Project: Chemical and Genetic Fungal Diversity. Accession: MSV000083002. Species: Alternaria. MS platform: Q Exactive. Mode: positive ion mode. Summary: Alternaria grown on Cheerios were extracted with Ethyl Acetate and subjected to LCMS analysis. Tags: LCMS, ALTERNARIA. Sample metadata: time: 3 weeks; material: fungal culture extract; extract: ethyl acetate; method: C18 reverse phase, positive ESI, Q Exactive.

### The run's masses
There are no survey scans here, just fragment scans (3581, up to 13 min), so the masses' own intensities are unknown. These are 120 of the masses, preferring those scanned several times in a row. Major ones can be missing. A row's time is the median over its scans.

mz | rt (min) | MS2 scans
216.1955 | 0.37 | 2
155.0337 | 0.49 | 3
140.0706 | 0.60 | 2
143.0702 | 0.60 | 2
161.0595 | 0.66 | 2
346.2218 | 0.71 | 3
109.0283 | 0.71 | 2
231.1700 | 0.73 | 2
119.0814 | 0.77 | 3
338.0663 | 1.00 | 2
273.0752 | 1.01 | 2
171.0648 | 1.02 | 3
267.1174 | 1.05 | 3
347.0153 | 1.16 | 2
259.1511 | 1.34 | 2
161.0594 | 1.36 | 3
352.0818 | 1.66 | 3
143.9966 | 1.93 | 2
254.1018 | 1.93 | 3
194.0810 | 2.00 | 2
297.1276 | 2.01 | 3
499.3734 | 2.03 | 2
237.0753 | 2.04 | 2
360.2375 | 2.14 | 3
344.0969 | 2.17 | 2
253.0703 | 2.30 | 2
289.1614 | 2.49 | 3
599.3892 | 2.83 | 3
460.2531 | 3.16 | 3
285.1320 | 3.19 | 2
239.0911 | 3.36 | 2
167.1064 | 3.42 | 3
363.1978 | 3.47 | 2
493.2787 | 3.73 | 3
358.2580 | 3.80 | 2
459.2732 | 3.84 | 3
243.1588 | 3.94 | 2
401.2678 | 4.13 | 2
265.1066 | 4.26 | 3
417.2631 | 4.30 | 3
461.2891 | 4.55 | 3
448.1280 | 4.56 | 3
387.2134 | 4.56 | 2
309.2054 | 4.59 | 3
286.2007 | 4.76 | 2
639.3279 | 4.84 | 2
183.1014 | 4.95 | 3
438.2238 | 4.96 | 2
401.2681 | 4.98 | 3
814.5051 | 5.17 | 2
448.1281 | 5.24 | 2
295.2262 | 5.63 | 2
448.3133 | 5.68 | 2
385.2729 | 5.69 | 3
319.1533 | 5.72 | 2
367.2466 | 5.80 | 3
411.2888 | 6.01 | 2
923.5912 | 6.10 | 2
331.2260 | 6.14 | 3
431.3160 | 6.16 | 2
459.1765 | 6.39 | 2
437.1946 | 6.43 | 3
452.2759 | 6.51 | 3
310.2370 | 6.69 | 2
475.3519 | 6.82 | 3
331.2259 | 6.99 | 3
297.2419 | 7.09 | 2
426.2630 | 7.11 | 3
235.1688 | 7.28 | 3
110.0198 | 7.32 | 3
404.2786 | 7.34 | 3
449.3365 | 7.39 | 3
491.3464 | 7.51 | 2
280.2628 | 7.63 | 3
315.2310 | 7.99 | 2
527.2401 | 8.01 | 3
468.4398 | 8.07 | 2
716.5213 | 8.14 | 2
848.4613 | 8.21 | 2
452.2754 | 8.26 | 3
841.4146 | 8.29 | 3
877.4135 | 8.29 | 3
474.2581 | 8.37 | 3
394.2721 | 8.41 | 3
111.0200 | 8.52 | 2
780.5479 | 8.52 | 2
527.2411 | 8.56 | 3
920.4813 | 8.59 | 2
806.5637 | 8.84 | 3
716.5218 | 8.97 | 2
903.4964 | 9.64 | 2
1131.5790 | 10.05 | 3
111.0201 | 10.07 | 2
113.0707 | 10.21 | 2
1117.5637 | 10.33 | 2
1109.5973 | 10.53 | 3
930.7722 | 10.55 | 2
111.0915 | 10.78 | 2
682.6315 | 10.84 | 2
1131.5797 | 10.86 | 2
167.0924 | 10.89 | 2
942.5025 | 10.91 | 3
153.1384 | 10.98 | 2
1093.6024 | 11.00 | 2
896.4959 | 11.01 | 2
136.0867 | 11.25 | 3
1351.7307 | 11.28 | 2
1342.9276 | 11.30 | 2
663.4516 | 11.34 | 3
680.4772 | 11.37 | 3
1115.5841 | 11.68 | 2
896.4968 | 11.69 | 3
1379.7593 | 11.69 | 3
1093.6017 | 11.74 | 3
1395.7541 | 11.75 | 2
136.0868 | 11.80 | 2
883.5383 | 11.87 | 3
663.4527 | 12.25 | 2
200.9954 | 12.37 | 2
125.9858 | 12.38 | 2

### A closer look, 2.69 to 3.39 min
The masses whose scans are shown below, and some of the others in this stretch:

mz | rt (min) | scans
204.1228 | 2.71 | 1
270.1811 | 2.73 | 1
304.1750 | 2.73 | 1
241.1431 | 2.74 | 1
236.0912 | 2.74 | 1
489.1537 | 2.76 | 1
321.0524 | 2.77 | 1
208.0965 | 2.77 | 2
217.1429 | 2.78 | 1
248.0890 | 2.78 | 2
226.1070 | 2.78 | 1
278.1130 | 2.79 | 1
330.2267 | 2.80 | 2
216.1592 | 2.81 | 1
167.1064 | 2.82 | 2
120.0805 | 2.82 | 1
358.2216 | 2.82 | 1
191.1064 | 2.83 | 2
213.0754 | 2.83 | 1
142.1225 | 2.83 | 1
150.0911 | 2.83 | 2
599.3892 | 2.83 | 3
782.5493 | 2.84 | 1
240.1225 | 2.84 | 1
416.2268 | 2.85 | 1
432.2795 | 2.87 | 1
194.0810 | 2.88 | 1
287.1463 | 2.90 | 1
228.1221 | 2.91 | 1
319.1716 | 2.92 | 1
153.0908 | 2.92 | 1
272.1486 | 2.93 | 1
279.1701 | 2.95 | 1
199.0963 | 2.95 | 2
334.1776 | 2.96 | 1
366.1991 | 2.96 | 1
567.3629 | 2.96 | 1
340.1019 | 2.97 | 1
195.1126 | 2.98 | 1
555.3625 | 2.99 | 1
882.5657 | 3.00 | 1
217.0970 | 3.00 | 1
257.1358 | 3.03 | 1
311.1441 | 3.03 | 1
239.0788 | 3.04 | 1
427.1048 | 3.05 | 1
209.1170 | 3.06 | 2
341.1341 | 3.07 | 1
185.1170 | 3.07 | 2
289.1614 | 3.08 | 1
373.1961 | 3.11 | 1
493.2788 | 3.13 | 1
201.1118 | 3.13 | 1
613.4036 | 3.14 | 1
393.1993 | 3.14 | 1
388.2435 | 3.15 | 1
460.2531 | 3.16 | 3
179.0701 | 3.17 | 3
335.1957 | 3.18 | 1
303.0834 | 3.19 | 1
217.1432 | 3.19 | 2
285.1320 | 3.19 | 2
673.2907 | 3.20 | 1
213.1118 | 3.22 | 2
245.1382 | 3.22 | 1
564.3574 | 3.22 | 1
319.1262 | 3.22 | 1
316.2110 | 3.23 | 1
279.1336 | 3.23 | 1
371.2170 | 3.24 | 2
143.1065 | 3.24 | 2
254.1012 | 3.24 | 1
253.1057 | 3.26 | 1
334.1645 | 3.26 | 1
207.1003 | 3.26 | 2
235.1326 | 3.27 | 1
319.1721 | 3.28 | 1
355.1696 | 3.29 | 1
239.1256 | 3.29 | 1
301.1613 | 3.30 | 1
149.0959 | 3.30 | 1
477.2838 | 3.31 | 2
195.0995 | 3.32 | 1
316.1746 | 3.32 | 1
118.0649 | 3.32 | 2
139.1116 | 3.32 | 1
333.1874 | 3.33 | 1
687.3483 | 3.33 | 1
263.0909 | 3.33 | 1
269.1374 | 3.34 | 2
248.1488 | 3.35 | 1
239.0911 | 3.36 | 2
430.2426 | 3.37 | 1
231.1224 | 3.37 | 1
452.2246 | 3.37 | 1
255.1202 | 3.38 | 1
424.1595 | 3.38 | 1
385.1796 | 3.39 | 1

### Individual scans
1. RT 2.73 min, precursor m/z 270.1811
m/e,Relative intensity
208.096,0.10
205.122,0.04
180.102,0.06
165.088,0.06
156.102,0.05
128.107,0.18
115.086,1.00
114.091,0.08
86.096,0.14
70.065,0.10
C13H24N3O3+; most likely C13H23N3O3 as [M+H]+. No structure assigned. Estimated probability 0.75.
Peak formulas, by exact mass: 180.102 C10H14NO2+; 156.102 C8H14NO2+; 128.107 C7H14NO+; 115.086 C5H11N2O+; 114.091 C6H12NO+; 86.096 C5H12N+; 70.065 C4H8N+

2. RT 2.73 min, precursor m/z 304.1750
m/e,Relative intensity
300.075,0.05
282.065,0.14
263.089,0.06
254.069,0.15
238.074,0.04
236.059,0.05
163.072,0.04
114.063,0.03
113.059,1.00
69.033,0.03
[M+NH4]+ of C14H22O6; best candidate, uncertain: C=C(C)C(=O)OCCOCCOCCOC(=O)C(=C)C. Estimated probability 0.63.
Candidates for C14H22O6 [M+NH4]+, with the chance of each: C=C(C)C(=O)OCCOCCOCCOC(=O)C(=C)C: 0.63; not listed: 0.37
Peak formulas, by exact mass: 113.059 C6H9O2+

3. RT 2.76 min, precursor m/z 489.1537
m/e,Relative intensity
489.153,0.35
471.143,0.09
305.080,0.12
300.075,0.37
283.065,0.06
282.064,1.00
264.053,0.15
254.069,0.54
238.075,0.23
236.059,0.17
No annotation.

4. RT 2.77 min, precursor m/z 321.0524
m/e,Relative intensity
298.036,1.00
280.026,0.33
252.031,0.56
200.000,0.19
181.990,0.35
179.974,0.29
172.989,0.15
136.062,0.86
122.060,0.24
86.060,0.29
Reads as iron adduct ion (FeC13H17N2O4+). Estimated probability 0.72.

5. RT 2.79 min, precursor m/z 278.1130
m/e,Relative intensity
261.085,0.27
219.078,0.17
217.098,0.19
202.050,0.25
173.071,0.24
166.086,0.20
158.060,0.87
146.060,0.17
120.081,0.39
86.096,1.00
Best formula C13H15N3O4 as [M+H]+; not identified further.
Peak formulas, by exact mass: 217.098 C12H13N2O2+; 202.050 C11H8NO3+; 173.071 C10H9N2O+; 166.086 C9H12NO2+; 158.060 C10H8NO+; 146.060 C9H8NO+; 120.081 C8H10N+; 86.096 C5H12N+

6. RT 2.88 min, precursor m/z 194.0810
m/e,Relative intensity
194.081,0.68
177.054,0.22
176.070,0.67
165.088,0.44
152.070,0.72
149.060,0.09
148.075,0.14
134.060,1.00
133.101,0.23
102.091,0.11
Ion formula C10H12NO3+; adduct and structure open. Estimated probability 0.99.
Peak formulas, by exact mass: 194.081 C10H12NO3+ precursor; 177.054 C10H9O3+; 176.070 C10H10NO2+; 152.070 C8H10NO2+; 149.060 C9H9O2+; 148.075 C9H10NO+; 134.060 C8H8NO+

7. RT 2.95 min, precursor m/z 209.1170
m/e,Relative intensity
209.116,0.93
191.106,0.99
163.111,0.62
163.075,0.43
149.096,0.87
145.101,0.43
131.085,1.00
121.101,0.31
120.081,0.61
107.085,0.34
Precursor ion composition C12H17O3+; no structure assigned.
Peak formulas, by exact mass: 209.116 C12H17O3+ precursor; 191.106 C12H15O2+; 163.111 C11H15O+; 163.075 C10H11O2+; 149.096 C10H13O+; 145.101 C11H13+; 131.085 C10H11+; 121.101 C9H13+; 107.085 C8H11+

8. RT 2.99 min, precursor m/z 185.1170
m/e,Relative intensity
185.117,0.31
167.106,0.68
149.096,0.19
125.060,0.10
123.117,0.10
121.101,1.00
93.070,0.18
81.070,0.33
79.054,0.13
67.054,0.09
Ion formula C10H17O3+; adduct and structure open. Estimated probability 1.00.
Peak formulas, by exact mass: 185.117 C10H17O3+ precursor; 167.106 C10H15O2+; 149.096 C10H13O+; 125.060 C7H9O2+; 123.117 C9H15+; 121.101 C9H13+; 93.070 C7H9+; 81.070 C6H9+; 79.054 C6H7+; 67.054 C5H7+

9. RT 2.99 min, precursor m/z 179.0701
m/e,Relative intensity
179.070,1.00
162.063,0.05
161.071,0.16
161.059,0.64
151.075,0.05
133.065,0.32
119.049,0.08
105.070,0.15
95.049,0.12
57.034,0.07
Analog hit: 3,4-dihydroxyphenylglycol | OCC(O)c1ccc(O)c(O)c1 | [M+H-H2O]+ | delta +26.0157 | +C2H2. (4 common, 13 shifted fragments) Ion formula C10H11O3+. The formula is firmer than the structure.
Peak formulas, by exact mass: 179.070 C10H11O3+ precursor; 161.059 C10H9O2+; 151.075 C9H11O2+; 133.065 C9H9O+; 119.049 C8H7O+; 105.070 C8H9+; 95.049 C6H7O+

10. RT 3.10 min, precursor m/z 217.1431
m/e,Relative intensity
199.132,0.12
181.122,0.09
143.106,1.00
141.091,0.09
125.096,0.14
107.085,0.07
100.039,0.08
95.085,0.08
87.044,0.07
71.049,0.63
C11H21O4+; most likely C11H20O4 as [M+H]+. No structure assigned. Estimated probability 0.93.
Peak formulas, by exact mass: 199.132 C11H19O3+; 181.122 C11H17O2+; 143.106 C8H15O2+; 141.091 C8H13O2+; 125.096 C8H13O+; 107.085 C8H11+; 95.085 C7H11+; 87.044 C4H7O2+; 71.049 C4H7O+

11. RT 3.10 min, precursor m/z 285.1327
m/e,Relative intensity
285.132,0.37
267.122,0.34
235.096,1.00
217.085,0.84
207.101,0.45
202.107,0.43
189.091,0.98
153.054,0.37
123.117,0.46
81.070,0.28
C14H21O6+; most likely C14H20O6 as [M+H]+. No structure assigned. Estimated probability 0.95.
Peak formulas, by exact mass: 285.132 C14H21O6+ precursor; 267.122 C14H19O5+; 235.096 C13H15O4+; 217.085 C13H13O3+; 207.101 C12H15O3+; 189.091 C12H13O2+; 153.054 C8H9O3+; 123.117 C9H15+; 81.070 C6H9+

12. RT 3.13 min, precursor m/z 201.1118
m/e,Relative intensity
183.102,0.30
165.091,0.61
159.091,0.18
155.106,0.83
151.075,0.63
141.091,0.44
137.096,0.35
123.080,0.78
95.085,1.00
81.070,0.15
Ion formula C10H17O4+; adduct and structure open. Estimated probability 1.00.
Peak formulas, by exact mass: 183.102 C10H15O3+; 165.091 C10H13O2+; 155.106 C9H15O2+; 151.075 C9H11O2+; 141.091 C8H13O2+; 137.096 C9H13O+; 123.080 C8H11O+; 95.085 C7H11+; 81.070 C6H9+

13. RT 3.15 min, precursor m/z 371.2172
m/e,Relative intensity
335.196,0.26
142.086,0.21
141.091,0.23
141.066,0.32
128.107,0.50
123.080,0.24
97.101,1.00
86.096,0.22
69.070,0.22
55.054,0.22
Precursor ion composition C18H31N2O6+; no structure assigned.
Peak formulas, by exact mass: 335.196 C18H27N2O4+; 142.086 C7H12NO2+; 141.091 C8H13O2+; 141.066 C6H9N2O2+; 128.107 C7H14NO+; 123.080 C8H11O+; 97.101 C7H13+; 86.096 C5H12N+; 69.070 C5H9+; 55.054 C4H7+

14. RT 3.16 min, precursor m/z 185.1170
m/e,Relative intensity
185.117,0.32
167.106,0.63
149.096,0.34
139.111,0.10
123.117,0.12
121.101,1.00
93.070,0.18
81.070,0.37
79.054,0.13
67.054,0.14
Ion formula C10H17O3+; adduct and structure open. Estimated probability 1.00.
Peak formulas, by exact mass: 185.117 C10H17O3+ precursor; 167.106 C10H15O2+; 149.096 C10H13O+; 139.111 C9H15O+; 123.117 C9H15+; 121.101 C9H13+; 93.070 C7H9+; 81.070 C6H9+; 79.054 C6H7+; 67.054 C5H7+

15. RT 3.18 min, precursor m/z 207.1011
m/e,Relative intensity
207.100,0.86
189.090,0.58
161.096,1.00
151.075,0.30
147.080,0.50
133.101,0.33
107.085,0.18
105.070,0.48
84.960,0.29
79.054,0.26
Precursor ion composition C12H15O3+; no structure assigned.
Peak formulas, by exact mass: 207.100 C12H15O3+ precursor; 189.090 C12H13O2+; 161.096 C11H13O+; 151.075 C9H11O2+; 147.080 C10H11O+; 133.101 C10H13+; 107.085 C8H11+; 105.070 C8H9+; 79.054 C6H7+

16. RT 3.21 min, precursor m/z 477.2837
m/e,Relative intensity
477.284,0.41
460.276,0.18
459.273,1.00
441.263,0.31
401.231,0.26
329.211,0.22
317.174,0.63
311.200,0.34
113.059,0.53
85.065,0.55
Ion formula C27H41O7+; adduct and structure open. Estimated probability 0.99.
Peak formulas, by exact mass: 477.284 C27H41O7+ precursor; 459.273 C27H39O6+; 441.263 C27H37O5+; 401.231 C24H33O5+; 329.211 C21H29O3+; 317.174 C19H25O4+; 311.200 C21H27O2+; 113.059 C6H9O2+; 85.065 C5H9O+

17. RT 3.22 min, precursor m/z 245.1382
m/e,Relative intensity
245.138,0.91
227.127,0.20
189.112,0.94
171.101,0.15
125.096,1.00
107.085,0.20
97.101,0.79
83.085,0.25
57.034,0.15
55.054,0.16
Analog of Diethyl 2-methyl-3-oxosuccinate (CCOC(=O)C(=O)C(C)C(=O)OCC); mass difference +42.0470, +C3H6. 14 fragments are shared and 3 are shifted. Formula C12H20O5, [M+H]+. The scaffold is a hypothesis.
Peak formulas, by exact mass: 245.138 C12H21O5+ precursor; 189.112 C9H17O4+; 171.101 C9H15O3+; 125.096 C8H13O+; 107.085 C8H11+; 97.101 C7H13+; 83.085 C6H11+; 57.034 C3H5O+; 55.054 C4H7+

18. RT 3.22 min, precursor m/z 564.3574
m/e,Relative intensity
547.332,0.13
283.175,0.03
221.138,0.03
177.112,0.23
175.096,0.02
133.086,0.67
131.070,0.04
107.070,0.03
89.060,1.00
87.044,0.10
[M+NH4]+, C24H50O13, OCCOCCOCCOCCOCCOCCOCCOCCOCCOCCOCCOCCO, dodecaethylene glycol [level 2].
Peak formulas, by exact mass: 547.332 C24H51O13+; 221.138 C10H21O5+ (piece *CCOCCOCCOCCOCCO); 177.112 C8H17O4+ (piece *CCOCCOCCOCCO); 175.096 C8H15O4+; 133.086 C6H13O3+ (piece *CCOCCOCCO); 131.070 C6H11O3+; 89.060 C4H9O2+ (piece *CCOCCO); 87.044 C4H7O2+

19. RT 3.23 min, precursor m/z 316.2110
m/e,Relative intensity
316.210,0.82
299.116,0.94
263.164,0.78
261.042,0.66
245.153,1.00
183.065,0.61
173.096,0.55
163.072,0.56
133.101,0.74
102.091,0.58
Ion formula C16H30NO5+; adduct and structure open. Estimated probability 0.95.
Peak formulas, by exact mass: 316.210 C16H30NO5+ precursor; 263.164 C16H23O3+; 245.153 C16H21O2+; 173.096 C12H13O+; 133.101 C10H13+

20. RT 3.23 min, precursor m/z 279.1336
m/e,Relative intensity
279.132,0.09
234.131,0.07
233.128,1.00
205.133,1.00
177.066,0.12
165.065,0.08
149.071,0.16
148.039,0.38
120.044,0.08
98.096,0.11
Ion formula probably C14H19N2O4+. Estimated probability 0.69.
Peak formulas, by exact mass: 279.132 C14H19N2O4+ precursor; 233.128 C13H17N2O2+; 205.133 C12H17N2O+; 177.066 C9H9N2O2+; 165.065 C8H9N2O2+; 149.071 C8H9N2O+; 148.039 C8H6NO2+; 120.044 C7H6NO+; 98.096 C6H12N+

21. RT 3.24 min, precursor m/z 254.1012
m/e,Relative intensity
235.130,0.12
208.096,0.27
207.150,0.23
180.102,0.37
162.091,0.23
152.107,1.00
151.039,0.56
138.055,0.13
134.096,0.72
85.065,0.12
Ion formula C12H16NO5+; adduct and structure open. Estimated probability 0.99.
Peak formulas, by exact mass: 208.096 C11H14NO3+; 180.102 C10H14NO2+; 162.091 C10H12NO+; 152.107 C9H14NO+; 151.039 C8H7O3+; 138.055 C7H8NO2+; 134.096 C9H12N+; 85.065 C5H9O+

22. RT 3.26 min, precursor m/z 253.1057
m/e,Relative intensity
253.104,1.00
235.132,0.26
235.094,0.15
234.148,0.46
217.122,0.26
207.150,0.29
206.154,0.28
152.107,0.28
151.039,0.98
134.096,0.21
Mass differences fit H2O to 235.094. Fragments with one fitting formula: 134.096 C9H12N+.

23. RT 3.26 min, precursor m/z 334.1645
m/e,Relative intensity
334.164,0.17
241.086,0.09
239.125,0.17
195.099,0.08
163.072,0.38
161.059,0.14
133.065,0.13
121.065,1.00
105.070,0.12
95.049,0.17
Ion formula C18H24NO5+; adduct and structure open. Estimated probability 1.00.
Peak formulas, by exact mass: 334.164 C18H24NO5+ precursor; 241.086 C15H13O3+; 161.059 C10H9O2+; 133.065 C9H9O+; 121.065 C8H9O+; 105.070 C8H9+; 95.049 C6H7O+

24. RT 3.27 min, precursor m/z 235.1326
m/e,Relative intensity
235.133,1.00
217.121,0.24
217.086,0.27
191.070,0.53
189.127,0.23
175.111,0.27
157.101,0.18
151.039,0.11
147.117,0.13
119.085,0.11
Ion formula C14H19O3+; adduct and structure open. Estimated probability 1.00.
Peak formulas, by exact mass: 235.133 C14H19O3+ precursor; 217.121 C14H17O2+; 191.070 C11H11O3+; 189.127 C13H17O+; 175.111 C12H15O+; 157.101 C12H13+; 151.039 C8H7O3+; 147.117 C11H15+; 119.085 C9H11+

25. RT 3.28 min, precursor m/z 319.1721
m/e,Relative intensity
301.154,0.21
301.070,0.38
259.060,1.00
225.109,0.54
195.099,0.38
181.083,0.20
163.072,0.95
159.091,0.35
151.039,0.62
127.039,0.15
Ion formula probably C13H28NaO7+. This ion alone may not settle the call. Some main peaks are unassigned, so the spectrum may be mixed.

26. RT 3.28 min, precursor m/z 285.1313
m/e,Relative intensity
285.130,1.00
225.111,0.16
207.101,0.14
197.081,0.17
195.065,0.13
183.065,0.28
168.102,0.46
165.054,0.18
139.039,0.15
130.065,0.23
Mass differences fit C2H4O2 to 225.111. Fragments with one fitting formula: 139.039 C7H7O3+, 130.065 C9H8N+. Possible markers: 130.065 (indole methylene).

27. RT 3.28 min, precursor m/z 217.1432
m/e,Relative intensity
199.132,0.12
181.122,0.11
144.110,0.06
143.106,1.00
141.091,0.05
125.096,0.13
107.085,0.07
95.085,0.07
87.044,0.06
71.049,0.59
C11H21O4+; most likely C11H20O4 as [M+H]+. No structure assigned. Estimated probability 0.93.
Peak formulas, by exact mass: 199.132 C11H19O3+; 181.122 C11H17O2+; 143.106 C8H15O2+; 141.091 C8H13O2+; 125.096 C8H13O+; 107.085 C8H11+; 95.085 C7H11+; 87.044 C4H7O2+; 71.049 C4H7O+

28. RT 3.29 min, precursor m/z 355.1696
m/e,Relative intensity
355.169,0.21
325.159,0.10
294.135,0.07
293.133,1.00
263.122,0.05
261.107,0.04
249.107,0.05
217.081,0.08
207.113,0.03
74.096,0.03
Ion formula probably C12H24N6NaO5+. Estimated probability 0.67.
Candidates for C12H24N6O5 [M+Na]+, with the chance of each: COCN(COC)c1nc(NCO)nc(N(COC)COC)n1: 0.20; COCNc1nc(N(CO)COC)nc(N(COC)COC)n1: 0.15; not listed: 0.65
Peak formulas, by exact mass: 355.169 C12H24N6NaO5+ precursor; 325.159 C11H22N6NaO4+; 293.133 C10H18N6NaO3+; 263.122 C9H16N6NaO2+; 249.107 C8H14N6NaO2+

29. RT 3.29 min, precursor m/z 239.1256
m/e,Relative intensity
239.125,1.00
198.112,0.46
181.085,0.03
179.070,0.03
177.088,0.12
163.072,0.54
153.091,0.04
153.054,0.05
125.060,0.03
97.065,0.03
Ion formula probably C11H20NaO4+. This ion alone may not settle the call. Estimated probability 0.78.
Peak formulas, by exact mass: 239.125 C11H20NaO4+ precursor; 177.088 C9H14NaO2+; 163.072 C8H12NaO2+; 153.091 C9H13O2+; 125.060 C7H9O2+; 97.065 C6H9O+

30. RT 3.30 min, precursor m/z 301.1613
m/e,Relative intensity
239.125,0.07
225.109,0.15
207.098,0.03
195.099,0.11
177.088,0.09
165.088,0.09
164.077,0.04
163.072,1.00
C11H21N6O4+; most likely C11H20N6O4 as [M+H]+. No structure assigned. Estimated probability 0.94.
Candidates, with the chance of each: COCNc1nc(N(CO)COC)nc(N(CO)COC)n1 as [M+H-H2O]+: 0.18; COCNc1nc(NC(C)=O)nc(N(COC)COC)n1 as [M+H]+: 0.07; COCN(CO)c1nc(NCO)nc(N(COC)COC)n1 as [M+H-H2O]+: 0.06; COCNc1nc(N(C)COC)nc(N(C=O)COC)n1 as [M+H]+: 0.04; not listed: 0.65
Peak formulas, by exact mass: 239.125 C9H15N6O2+; 225.109 C8H13N6O2+; 195.099 C7H11N6O+; 165.088 C6H9N6+; 163.072 C6H7N6+

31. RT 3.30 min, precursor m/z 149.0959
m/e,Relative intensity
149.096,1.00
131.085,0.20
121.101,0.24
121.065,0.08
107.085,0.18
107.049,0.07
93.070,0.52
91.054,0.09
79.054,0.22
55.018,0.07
Ion formula C10H13O+; adduct and structure open. Estimated probability 1.00.
Peak formulas, by exact mass: 149.096 C10H13O+ precursor; 131.085 C10H11+; 121.101 C9H13+; 121.065 C8H9O+; 107.085 C8H11+; 107.049 C7H7O+; 93.070 C7H9+; 91.054 C7H7+; 79.054 C6H7+; 55.018 C3H3O+

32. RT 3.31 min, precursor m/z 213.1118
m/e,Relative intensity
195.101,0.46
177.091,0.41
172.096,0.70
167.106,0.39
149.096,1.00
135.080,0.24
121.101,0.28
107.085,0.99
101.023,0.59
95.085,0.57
Ion formula C11H17O4+; adduct and structure open. Estimated probability 1.00.
Peak formulas, by exact mass: 195.101 C11H15O3+; 177.091 C11H13O2+; 167.106 C10H15O2+; 149.096 C10H13O+; 135.080 C9H11O+; 121.101 C9H13+; 107.085 C8H11+; 101.023 C4H5O3+; 95.085 C7H11+

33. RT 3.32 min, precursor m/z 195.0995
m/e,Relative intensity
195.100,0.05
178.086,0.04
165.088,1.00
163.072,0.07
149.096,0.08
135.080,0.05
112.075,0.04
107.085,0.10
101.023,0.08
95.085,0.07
Ion formula probably C11H15O3+.

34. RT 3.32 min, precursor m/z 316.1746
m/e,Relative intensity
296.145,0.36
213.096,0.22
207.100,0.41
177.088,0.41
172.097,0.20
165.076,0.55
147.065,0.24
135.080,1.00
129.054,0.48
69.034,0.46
C15H26NO6+; most likely C15H22O6 as [M+NH4]+. No structure assigned. Estimated probability 0.94.
Peak formulas, by exact mass: 172.097 C8H14NO3+; 165.076 C6H13O5+; 147.065 C6H11O4+; 135.080 C9H11O+; 129.054 C6H9O3+; 69.034 C4H5O+

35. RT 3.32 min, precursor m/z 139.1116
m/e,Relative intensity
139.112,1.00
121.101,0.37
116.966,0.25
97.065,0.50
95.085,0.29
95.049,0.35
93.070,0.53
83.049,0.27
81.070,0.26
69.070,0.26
Ion formula C9H15O+; adduct and structure open. Estimated probability 1.00.
Peak formulas, by exact mass: 139.112 C9H15O+ precursor; 121.101 C9H13+; 97.065 C6H9O+; 95.085 C7H11+; 95.049 C6H7O+; 93.070 C7H9+; 83.049 C5H7O+; 81.070 C6H9+; 69.070 C5H9+

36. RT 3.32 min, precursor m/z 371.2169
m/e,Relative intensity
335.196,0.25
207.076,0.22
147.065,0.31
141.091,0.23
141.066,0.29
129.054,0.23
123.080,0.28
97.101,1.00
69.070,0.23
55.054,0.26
Ion formula probably C18H31N2O6+. This ion alone may not settle the call. Estimated probability 0.57.
Peak formulas, by exact mass: 335.196 C18H27N2O4+; 147.065 C6H11O4+; 141.091 C8H13O2+; 141.066 C6H9N2O2+; 129.054 C6H9O3+; 123.080 C8H11O+; 97.101 C7H13+; 69.070 C5H9+; 55.054 C4H7+

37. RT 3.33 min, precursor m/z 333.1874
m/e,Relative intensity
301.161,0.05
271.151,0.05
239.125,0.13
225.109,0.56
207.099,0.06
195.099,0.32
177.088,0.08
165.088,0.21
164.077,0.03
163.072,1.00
C12H25N6O5+; most likely C12H24N6O5 as [M+H]+. No structure assigned. Estimated probability 0.98.
Candidates for C12H24N6O5 [M+H]+, with the chance of each: COCN(COC)c1nc(NCO)nc(N(COC)COC)n1: 0.47; COCNc1nc(N(CO)COC)nc(N(COC)COC)n1: 0.30; not listed: 0.23
Peak formulas, by exact mass: 301.161 C11H21N6O4+; 271.151 C10H19N6O3+; 239.125 C9H15N6O2+; 177.088 C7H9N6+; 165.088 C6H9N6+; 163.072 C6H7N6+

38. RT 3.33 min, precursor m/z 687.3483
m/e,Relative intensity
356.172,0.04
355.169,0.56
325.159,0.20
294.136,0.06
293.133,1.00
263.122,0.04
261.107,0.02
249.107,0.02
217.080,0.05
Elutes with scan 37, and together they fit one molecule, C12H24N6O5, as [M+H]+ there and [2M+Na]+ here. That would make the ion C24H48N12NaO10+.
Peak formulas, by exact mass: 217.080 C7H10N6NaO+

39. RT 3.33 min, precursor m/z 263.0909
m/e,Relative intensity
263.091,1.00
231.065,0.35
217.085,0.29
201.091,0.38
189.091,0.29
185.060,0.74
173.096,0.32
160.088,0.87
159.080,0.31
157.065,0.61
Ion formula C14H15O5+; adduct and structure open. Estimated probability 0.99.
Candidates for C14H14O5 [M+H]+, with the chance of each: COc1cc(C)c2c(c1)C1OC(=O)CC1(C)OC2=O: 0.06; COC(=O)C12CC(=O)OC1c1cc(OC)ccc1C2: 0.05; CC=C1C(=O)OC23C=CC4C(OC)=COC(OC12)C43 (in silico): 0.05; COC(=O)C1=CC2C=C(C)C1C1(CCC(=O)O1)C2=O: 0.03; not listed: 0.81
Peak formulas, by exact mass: 263.091 C14H15O5+ precursor; 231.065 C13H11O4+; 217.085 C13H13O3+; 201.091 C13H13O2+; 189.091 C12H13O2+; 185.060 C12H9O2+; 173.096 C12H13O+; 160.088 C11H12O+•; 159.080 C11H11O+; 157.065 C11H9O+

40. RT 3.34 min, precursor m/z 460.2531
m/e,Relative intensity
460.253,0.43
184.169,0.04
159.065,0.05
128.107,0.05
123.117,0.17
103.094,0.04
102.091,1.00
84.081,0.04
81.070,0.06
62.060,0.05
Ion formula probably C22H38NO9+. A better scan would help confirm this. Estimated probability 0.73.
Candidates for C22H37NO9 [M+H]+, with the chance of each: COC(=O)CCC(=O)OCCOC(=O)CCC(=O)OCCN1C(C)(C)CC(O)CC1(C)C (in silico): 0.11; not listed: 0.89
Peak formulas, by exact mass: 460.253 C22H38NO9+ precursor; 159.065 C7H11O4+; 128.107 C7H14NO+; 123.117 C9H15+; 102.091 C5H12NO+; 84.081 C5H10N+; 81.070 C6H9+; 62.060 C2H8NO+

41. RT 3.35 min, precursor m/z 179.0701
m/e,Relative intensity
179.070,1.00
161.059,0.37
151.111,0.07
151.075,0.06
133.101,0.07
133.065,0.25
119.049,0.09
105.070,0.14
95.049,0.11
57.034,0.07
C10H11O3+; most likely C10H10O3 as [M+H]+. No structure assigned. Estimated probability 0.84.
Peak formulas, by exact mass: 179.070 C10H11O3+ precursor; 161.059 C10H9O2+; 151.075 C9H11O2+; 133.065 C9H9O+; 119.049 C8H7O+; 105.070 C8H9+; 95.049 C6H7O+; 57.034 C3H5O+

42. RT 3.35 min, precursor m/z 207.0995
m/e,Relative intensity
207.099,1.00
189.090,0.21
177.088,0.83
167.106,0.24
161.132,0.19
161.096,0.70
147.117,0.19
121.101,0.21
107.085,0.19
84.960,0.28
Ion formula probably C10H16NaO3+. This spectrum alone may not be enough to confirm it. Estimated probability 0.56.
Peak formulas, by exact mass: 207.099 C10H16NaO3+ precursor; 177.088 C9H14NaO2+; 167.106 C10H15O2+; 121.101 C9H13+; 107.085 C8H11+

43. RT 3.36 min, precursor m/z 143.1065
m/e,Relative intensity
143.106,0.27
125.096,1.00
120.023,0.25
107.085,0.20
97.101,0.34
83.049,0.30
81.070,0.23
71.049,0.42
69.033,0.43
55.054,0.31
Ion formula C8H15O2+; adduct and structure open. Possibly formed in the source. Estimated probability 0.99.
Peak formulas, by exact mass: 143.106 C8H15O2+ precursor; 125.096 C8H13O+; 107.085 C8H11+; 97.101 C7H13+; 83.049 C5H7O+; 81.070 C6H9+; 71.049 C4H7O+; 69.033 C4H5O+; 55.054 C4H7+

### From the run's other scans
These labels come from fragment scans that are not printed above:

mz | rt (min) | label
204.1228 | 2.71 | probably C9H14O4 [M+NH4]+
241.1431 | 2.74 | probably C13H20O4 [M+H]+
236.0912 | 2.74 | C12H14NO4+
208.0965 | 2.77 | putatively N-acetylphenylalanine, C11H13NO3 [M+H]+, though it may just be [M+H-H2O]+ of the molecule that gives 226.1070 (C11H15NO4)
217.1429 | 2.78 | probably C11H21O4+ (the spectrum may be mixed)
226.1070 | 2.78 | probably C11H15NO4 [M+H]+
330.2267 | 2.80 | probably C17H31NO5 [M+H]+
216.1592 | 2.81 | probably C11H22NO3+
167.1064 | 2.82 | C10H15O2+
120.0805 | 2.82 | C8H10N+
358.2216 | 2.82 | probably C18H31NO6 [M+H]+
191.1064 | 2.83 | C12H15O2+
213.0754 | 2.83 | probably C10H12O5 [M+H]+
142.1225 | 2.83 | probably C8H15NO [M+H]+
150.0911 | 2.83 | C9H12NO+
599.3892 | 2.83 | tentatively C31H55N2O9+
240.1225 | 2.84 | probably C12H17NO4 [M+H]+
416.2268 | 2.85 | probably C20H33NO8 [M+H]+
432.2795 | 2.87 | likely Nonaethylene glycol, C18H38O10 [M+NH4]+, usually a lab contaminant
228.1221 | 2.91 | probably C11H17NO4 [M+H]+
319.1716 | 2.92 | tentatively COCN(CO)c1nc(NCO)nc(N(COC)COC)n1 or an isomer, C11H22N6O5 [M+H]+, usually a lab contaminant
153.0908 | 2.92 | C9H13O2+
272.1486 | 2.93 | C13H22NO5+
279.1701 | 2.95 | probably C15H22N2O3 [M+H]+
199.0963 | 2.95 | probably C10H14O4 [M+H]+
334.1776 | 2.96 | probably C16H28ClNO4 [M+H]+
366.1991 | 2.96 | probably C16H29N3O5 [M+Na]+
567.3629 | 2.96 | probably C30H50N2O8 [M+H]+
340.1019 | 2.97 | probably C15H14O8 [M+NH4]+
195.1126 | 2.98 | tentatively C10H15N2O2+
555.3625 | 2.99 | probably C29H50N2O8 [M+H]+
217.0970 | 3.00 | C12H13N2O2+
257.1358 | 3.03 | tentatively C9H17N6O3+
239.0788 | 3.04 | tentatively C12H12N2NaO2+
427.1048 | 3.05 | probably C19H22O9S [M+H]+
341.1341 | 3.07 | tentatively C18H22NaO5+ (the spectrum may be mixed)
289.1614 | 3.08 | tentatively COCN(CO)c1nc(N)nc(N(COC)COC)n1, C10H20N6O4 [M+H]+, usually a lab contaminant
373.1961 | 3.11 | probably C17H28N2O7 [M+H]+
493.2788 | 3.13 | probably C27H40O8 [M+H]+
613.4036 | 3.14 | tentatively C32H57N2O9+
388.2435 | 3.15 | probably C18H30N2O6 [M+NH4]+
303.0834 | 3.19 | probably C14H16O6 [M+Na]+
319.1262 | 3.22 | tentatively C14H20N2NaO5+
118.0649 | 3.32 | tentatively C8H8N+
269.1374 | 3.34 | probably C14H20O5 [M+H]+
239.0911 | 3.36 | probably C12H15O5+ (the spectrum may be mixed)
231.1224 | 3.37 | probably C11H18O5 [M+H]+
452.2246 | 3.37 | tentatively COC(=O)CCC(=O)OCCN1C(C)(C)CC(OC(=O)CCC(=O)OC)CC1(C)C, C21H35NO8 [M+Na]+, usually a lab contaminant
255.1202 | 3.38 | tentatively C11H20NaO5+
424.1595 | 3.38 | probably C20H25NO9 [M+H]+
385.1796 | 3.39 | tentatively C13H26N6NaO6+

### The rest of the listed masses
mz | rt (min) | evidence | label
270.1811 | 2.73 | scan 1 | probably C13H23N3O3 [M+H]+
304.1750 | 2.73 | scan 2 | tentatively C=C(C)C(=O)OCCOCCOCCOC(=O)C(=C)C, C14H22O6 [M+NH4]+, usually a lab contaminant
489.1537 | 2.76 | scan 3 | not assigned
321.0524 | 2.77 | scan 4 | probably an iron adduct ion
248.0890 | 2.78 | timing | probably [M+Na]+ of the molecule that gives 226.1070 (C11H15NO4)
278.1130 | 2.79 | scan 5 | probably C13H15N3O4 [M+H]+
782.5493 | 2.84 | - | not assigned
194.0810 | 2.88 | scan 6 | C10H12NO3+
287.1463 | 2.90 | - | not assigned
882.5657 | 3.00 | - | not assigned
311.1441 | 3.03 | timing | probably [M+Na]+ of the molecule that gives 289.1614 (tentatively COCN(CO)c1nc(N)nc(N(COC)COC)n1), usually a lab contaminant
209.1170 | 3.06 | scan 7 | C12H17O3+
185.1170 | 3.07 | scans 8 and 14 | C10H17O3+
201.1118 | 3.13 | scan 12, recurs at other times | C10H17O4+ (perhaps background, or a peak's tail)
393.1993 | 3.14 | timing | probably [M+Na]+ of the molecule that gives 388.2435 (C18H30N2O6)
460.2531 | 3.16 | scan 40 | tentatively C22H38NO9+
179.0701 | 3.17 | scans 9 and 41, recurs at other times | probably C10H10O3 [M+H]+ (perhaps background, or a peak's tail)
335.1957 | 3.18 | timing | probably [M+H-2H2O]+ of the molecule that gives 388.2435 (C18H30N2O6)
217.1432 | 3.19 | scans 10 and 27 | probably C11H20O4 [M+H]+
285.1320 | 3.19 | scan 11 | probably C14H20O6 [M+H]+
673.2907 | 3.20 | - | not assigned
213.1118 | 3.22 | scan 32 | C11H17O4+
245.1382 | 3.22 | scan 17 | probably C12H20O5 [M+H]+
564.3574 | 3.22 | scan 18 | putatively dodecaethylene glycol, C24H50O13 [M+NH4]+, usually a lab contaminant
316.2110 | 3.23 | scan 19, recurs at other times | C16H30NO5+ (perhaps background, or a peak's tail)
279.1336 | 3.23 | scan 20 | tentatively C14H19N2O4+
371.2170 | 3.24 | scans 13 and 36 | C18H31N2O6+
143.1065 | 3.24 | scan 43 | C8H15O2+
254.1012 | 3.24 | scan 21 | C12H16NO5+
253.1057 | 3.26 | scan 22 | not assigned
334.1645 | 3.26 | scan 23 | C18H24NO5+
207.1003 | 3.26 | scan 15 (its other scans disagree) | C12H15O3+
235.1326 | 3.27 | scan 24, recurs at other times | C14H19O3+ (perhaps background, or a peak's tail)
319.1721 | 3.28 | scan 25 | tentatively C13H28NaO7+ (the spectrum may be mixed)
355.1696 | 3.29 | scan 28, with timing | probably [M+Na]+ of the molecule that gives 333.1874 (C12H24N6O5)
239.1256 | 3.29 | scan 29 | tentatively C11H20NaO4+
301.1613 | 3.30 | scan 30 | probably C11H20N6O4 [M+H]+
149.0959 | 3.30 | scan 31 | C10H13O+
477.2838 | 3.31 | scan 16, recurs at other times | C27H41O7+ (perhaps background, or a peak's tail)
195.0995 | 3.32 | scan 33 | tentatively C11H15O3+
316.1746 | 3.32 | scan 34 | probably C15H22O6 [M+NH4]+
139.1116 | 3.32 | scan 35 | C9H15O+
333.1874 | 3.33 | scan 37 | probably C12H24N6O5 [M+H]+
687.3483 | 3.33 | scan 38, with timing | probably [2M+Na]+ of the molecule that gives 333.1874 (C12H24N6O5)
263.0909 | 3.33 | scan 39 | C14H15O5+
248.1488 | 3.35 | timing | probably [M+NH4]+ of the molecule that gives 231.1224 (C11H18O5)
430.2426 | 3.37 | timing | probably [M+H]+ of the molecule that gives 452.2246 (C21H35NO8), usually a lab contaminant

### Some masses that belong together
- At 2.78 min, 2 masses probably come from one molecule, C11H15NO4: 226.1070 [M+H]+ and 248.0890 [M+Na]+.
- At 3.08 min, 2 masses probably come from one molecule, tentatively COCN(CO)c1nc(N)nc(N(COC)COC)n1 (C10H20N6O4), usually a lab contaminant: 289.1614 [M+H]+ and 311.1441 [M+Na]+.
- At 3.15 min, 3 masses probably come from one molecule, C18H30N2O6: 388.2435 [M+NH4]+, 393.1993 [M+Na]+ and 335.1957 [M+H-2H2O]+.
- At 3.33 min, 3 masses probably come from one molecule, C12H24N6O5: 333.1874 [M+H]+, 355.1696 [M+Na]+ and 687.3483 [2M+Na]+.
- At 3.37 min, 2 masses probably come from one molecule, C11H18O5: 231.1224 [M+H]+ and 248.1488 [M+NH4]+.
- At 3.37 min, 2 masses probably come from one molecule, tentatively COC(=O)CCC(=O)OCCN1C(C)(C)CC(OC(=O)CCC(=O)OC)CC1(C)C (C21H35NO8), usually a lab contaminant: 452.2246 [M+Na]+ and 430.2426 [M+H]+.